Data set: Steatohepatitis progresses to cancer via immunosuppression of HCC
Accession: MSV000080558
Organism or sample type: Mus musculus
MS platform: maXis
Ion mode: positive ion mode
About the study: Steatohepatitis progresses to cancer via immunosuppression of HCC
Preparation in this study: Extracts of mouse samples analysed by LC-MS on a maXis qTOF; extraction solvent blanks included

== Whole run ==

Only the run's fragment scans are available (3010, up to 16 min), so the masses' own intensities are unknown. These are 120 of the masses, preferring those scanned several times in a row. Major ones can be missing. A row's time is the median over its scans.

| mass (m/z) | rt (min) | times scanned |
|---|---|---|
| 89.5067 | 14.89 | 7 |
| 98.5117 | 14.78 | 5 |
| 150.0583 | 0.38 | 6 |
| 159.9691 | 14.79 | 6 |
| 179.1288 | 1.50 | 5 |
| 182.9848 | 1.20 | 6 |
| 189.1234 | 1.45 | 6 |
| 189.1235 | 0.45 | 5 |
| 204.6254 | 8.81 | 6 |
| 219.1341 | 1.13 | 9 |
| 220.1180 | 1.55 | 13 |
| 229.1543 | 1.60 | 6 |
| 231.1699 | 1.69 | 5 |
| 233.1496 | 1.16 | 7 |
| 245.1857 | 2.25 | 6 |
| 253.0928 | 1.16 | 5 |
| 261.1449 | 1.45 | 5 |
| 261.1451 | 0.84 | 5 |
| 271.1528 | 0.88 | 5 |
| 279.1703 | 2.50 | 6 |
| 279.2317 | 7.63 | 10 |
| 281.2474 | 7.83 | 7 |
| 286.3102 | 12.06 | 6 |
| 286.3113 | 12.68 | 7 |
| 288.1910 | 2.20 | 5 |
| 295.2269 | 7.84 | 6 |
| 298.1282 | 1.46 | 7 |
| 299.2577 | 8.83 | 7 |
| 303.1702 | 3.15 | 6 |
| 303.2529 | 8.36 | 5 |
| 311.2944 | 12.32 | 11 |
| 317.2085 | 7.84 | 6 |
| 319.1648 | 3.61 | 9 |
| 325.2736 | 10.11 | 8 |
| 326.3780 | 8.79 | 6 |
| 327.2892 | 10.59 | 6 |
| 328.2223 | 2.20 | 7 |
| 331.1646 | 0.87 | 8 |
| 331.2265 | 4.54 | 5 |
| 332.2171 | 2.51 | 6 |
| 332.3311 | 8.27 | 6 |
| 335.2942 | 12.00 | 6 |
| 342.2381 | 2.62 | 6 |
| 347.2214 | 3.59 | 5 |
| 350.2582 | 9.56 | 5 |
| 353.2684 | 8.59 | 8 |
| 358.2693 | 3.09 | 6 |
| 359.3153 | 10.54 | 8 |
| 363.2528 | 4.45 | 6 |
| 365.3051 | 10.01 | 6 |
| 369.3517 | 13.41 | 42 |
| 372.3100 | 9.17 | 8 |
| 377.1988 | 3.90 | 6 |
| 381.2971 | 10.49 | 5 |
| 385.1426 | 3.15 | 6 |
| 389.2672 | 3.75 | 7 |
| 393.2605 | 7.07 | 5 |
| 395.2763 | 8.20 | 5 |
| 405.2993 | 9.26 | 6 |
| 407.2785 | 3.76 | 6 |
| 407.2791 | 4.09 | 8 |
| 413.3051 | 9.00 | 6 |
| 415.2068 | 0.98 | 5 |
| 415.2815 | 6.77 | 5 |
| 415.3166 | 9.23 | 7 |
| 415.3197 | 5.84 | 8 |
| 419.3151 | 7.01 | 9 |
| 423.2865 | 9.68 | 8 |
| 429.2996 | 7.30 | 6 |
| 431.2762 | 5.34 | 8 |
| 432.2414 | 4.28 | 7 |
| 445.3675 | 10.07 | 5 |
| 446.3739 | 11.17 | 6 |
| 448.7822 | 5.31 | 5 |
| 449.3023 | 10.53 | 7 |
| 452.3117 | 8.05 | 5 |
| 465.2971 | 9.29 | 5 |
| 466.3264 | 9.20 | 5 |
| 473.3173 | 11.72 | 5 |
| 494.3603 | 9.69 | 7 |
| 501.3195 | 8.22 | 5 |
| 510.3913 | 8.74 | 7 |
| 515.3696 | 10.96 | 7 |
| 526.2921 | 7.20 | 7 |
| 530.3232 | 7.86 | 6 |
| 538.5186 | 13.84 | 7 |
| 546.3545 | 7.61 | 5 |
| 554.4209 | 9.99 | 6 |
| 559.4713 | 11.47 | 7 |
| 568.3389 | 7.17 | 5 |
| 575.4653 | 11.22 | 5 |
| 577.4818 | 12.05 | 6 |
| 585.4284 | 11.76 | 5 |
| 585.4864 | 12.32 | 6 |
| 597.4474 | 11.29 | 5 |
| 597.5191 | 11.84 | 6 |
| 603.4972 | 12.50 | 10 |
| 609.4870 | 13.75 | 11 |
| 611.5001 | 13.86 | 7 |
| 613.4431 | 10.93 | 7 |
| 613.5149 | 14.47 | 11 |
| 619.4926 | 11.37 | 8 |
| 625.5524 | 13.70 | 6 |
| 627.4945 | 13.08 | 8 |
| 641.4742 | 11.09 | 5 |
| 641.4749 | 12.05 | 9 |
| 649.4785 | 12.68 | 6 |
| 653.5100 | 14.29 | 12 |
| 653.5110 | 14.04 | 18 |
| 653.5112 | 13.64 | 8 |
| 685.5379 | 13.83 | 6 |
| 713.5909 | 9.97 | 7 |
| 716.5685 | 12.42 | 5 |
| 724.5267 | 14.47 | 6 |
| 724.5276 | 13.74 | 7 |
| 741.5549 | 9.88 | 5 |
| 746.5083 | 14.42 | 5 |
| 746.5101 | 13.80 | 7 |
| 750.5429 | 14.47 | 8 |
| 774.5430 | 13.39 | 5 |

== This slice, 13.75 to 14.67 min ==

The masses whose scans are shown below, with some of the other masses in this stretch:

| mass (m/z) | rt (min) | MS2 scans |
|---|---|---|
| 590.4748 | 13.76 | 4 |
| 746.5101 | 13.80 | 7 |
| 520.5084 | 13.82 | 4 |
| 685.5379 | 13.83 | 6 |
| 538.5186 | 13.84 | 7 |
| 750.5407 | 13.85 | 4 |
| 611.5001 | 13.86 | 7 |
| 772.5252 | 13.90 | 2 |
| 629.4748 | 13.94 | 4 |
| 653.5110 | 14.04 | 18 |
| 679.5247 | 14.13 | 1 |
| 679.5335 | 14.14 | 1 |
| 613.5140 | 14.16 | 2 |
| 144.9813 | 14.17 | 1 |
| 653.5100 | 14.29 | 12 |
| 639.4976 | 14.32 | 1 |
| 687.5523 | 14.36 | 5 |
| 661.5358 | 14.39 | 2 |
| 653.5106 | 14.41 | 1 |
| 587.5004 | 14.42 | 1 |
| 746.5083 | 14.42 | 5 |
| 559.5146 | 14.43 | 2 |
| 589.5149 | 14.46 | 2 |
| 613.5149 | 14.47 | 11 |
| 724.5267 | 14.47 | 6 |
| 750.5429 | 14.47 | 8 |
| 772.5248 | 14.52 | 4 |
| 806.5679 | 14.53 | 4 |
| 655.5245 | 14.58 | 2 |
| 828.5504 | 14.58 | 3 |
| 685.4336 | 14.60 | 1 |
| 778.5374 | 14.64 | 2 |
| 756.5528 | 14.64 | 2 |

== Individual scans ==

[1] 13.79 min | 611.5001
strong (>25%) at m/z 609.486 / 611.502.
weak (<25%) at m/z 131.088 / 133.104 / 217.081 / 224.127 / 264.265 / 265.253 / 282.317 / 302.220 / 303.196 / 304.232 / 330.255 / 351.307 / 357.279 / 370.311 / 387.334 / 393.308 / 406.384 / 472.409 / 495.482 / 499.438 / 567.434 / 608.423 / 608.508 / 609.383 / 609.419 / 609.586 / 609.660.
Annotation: Fragments: 357.279 C24H37O2+, 265.253 C18H33O+. Tentative composition C38H68NaO4+.

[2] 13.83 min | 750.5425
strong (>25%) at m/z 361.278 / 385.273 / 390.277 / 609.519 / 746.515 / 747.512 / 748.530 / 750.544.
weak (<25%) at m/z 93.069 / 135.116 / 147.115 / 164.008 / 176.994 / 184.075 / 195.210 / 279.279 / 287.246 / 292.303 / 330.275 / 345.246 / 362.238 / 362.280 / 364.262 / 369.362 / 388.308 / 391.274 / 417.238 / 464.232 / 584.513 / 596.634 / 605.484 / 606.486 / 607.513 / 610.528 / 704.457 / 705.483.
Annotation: Fragments: 417.238 C21H38O6P+, 390.277 C20H41NO4P+, 385.273 C25H37O3+, 184.075 C12H10NO+, 176.994 C5H6O5P+, 93.069 C7H9+. Ion formula C43H77NO7P+; adduct and structure open.

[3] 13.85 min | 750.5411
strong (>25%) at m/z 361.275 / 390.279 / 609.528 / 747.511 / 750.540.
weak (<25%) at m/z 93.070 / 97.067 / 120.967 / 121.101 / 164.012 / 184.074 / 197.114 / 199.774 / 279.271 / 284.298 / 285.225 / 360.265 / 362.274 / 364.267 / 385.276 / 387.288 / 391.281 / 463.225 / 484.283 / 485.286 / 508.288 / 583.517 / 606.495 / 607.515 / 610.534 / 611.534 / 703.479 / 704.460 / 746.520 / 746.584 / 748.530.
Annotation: Fragments: 390.279 C27H36NO+, 184.074 C5H15NO4P+. Ion formula C43H77NO7P+; adduct and structure open.

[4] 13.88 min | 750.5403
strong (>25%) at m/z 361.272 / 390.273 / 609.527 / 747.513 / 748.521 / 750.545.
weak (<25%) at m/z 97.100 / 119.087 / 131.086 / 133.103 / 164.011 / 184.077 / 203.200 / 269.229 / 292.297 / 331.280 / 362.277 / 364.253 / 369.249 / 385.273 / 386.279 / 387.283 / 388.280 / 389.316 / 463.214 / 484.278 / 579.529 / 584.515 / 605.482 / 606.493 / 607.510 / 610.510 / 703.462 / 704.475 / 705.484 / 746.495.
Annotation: Ion formula C43H77NO7P+; adduct and structure open.

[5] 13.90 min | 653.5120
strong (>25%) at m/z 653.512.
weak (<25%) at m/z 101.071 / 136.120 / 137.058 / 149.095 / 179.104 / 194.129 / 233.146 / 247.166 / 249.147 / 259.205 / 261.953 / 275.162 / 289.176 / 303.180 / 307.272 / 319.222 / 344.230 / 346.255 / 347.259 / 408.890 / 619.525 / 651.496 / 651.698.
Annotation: Tentative composition C40H70NaO5+. Another ion of the same compound would help confirm this.

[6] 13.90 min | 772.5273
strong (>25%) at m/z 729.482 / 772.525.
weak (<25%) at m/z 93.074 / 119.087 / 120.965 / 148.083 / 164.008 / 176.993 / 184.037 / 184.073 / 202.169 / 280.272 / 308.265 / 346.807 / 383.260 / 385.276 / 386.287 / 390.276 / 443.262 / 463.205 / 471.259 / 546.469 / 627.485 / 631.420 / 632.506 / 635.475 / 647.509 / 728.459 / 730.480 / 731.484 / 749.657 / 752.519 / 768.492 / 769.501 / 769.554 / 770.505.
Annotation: Tentative composition C43H76NNaO7P+. Another ion of the same compound would help confirm this.

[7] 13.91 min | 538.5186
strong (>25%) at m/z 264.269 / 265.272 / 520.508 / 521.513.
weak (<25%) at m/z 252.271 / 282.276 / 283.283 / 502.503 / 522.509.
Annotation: Ion C34H68NO3+, likely [M+H]+ of C34H67NO3; structure open. (p = 0.91) Class: Sphingolipids. This scan alone may not settle the call.

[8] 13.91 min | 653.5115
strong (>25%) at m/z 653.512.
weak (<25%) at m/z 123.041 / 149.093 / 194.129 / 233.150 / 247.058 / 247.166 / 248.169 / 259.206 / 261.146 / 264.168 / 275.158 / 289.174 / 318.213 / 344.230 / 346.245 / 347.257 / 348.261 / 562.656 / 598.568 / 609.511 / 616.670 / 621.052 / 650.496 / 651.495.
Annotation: Tentative composition C40H70NaO5+. Another ion of the same compound would help confirm this.

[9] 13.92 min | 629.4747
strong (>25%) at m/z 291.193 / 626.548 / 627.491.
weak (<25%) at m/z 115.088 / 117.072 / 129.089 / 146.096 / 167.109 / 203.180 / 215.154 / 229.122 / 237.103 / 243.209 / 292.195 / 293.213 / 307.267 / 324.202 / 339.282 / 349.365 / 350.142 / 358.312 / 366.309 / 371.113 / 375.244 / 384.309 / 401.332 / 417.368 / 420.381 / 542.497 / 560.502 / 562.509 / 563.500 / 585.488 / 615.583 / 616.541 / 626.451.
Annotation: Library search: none. No confident formula. Fragments with one fitting formula: 146.096 C10H12N+.

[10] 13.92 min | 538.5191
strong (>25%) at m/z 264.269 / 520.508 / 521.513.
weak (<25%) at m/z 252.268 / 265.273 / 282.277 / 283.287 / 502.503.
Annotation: Peaks explained: 520.508 C34H66NO2+, 264.269 C18H34N+, 252.268 C17H34N+. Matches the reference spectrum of Cer 18:1;O2/16:0: C34H67NO3, ion [M+H]+. Double-bond positions are not determined.

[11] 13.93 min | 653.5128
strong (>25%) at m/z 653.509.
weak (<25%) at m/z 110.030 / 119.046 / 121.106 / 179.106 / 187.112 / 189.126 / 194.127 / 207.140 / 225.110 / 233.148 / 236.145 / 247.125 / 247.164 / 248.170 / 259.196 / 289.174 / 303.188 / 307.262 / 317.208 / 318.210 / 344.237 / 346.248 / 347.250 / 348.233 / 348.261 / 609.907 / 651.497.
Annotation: Tentative composition C40H70NaO5+. Another ion of the same compound would help confirm this.

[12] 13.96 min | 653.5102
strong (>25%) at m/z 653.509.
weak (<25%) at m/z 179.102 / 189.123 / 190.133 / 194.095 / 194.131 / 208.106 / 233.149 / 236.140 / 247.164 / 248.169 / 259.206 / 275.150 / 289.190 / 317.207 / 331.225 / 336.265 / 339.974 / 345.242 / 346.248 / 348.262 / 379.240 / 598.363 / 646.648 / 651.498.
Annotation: Tentative composition C40H70NaO5+. Another ion of the same compound would help confirm this.

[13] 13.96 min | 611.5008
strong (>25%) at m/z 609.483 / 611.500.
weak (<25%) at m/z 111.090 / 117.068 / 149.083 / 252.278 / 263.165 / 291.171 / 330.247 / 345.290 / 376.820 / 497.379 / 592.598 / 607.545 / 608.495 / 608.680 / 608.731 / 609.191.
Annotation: Tentative composition C38H68NaO4+.

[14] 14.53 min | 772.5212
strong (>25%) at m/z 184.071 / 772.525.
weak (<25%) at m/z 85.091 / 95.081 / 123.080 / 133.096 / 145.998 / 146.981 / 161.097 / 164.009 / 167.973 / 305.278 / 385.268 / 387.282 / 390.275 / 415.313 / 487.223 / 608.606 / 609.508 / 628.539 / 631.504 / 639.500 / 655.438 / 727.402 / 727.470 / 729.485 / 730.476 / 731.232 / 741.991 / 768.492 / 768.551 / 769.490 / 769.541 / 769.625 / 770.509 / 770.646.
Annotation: Tentative composition C43H76NNaO7P+. Another ion of the same compound would help confirm this.

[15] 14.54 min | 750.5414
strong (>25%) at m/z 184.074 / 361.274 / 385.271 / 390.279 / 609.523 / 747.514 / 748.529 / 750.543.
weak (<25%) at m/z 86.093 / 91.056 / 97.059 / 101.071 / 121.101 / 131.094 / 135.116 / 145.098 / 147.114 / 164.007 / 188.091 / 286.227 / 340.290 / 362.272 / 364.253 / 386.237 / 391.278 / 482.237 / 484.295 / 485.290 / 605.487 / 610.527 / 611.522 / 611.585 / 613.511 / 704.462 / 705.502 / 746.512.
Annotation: Assigned product ions: 390.279 C27H36NO+, 385.271 C18H42O6P+, 361.274 C23H37O3+, 184.074 C5H15NO4P+. Ion formula C43H77NO7P+; adduct and structure open. (p = 0.99)

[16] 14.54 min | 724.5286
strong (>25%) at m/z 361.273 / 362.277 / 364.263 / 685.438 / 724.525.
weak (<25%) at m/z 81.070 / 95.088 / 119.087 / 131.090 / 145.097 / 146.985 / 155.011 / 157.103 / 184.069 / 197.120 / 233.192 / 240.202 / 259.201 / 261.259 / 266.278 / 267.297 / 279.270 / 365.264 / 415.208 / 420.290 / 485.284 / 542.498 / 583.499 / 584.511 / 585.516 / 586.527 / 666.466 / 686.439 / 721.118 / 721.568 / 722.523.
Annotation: Ion formula C41H75NO7P+; adduct and structure open. (p = 0.99) Class: Glycerophospholipids.

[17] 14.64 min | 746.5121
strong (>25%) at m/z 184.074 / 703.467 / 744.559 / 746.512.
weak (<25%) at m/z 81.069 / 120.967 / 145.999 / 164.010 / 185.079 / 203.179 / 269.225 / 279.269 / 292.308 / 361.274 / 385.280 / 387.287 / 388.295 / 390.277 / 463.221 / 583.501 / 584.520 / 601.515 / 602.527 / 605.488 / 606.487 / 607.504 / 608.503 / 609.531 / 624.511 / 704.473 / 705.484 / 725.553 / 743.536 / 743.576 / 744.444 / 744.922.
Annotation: Fragments: 703.467 C41H68O7P+, 184.074 C5H15NO4P+. Tentative composition C43H73NO7P+. (p = 0.82) Class: Glycerophospholipids.

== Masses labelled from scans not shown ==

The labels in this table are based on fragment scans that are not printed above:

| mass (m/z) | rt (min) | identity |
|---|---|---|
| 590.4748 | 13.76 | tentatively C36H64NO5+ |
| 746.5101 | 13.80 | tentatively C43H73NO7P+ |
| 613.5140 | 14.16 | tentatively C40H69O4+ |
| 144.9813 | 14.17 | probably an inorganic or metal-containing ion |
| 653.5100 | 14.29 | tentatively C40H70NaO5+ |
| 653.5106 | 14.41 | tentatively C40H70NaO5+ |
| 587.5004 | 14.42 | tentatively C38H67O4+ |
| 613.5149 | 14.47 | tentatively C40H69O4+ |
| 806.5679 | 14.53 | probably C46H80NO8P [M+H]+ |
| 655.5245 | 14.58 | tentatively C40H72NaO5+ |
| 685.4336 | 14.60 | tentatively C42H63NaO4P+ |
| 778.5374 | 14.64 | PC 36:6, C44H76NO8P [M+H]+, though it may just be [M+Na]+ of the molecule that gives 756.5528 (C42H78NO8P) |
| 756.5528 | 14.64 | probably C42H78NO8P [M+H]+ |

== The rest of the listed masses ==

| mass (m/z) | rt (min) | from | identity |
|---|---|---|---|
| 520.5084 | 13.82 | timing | probably [M+H-H2O]+ of the molecule that gives 538.5186 (putatively Cer 18:1;O2/16:0) |
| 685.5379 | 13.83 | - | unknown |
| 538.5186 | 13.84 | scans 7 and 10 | putatively Cer 18:1;O2/16:0, C34H67NO3 [M+H]+ |
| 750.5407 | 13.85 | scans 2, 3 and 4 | probably C43H77NO7P+ |
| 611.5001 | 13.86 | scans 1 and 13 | tentatively C38H68NaO4+ |
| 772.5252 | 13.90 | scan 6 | tentatively C43H76NNaO7P+ |
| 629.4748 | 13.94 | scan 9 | unknown |
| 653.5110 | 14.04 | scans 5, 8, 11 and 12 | tentatively C40H70NaO5+ |
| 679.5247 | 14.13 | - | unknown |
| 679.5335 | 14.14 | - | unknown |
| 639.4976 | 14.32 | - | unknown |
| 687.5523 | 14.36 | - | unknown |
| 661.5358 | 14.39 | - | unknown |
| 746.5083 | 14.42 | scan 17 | tentatively C43H73NO7P+ |
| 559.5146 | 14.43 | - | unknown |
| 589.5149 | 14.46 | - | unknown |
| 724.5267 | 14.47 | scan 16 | C41H75NO7P+ |
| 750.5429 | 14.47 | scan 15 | C43H77NO7P+ |
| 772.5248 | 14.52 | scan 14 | tentatively C43H76NNaO7P+ |
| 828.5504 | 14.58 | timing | probably [M+Na]+ of the molecule that gives 806.5679 (C46H80NO8P) |

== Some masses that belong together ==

- At 13.84 min, 2 masses probably come from one molecule, putatively Cer 18:1;O2/16:0 (C34H67NO3): 538.5186 [M+H]+ and 520.5084 [M+H-H2O]+.
- At 14.53 min, 2 masses probably come from one molecule, C46H80NO8P: 806.5679 [M+H]+ and 828.5504 [M+Na]+.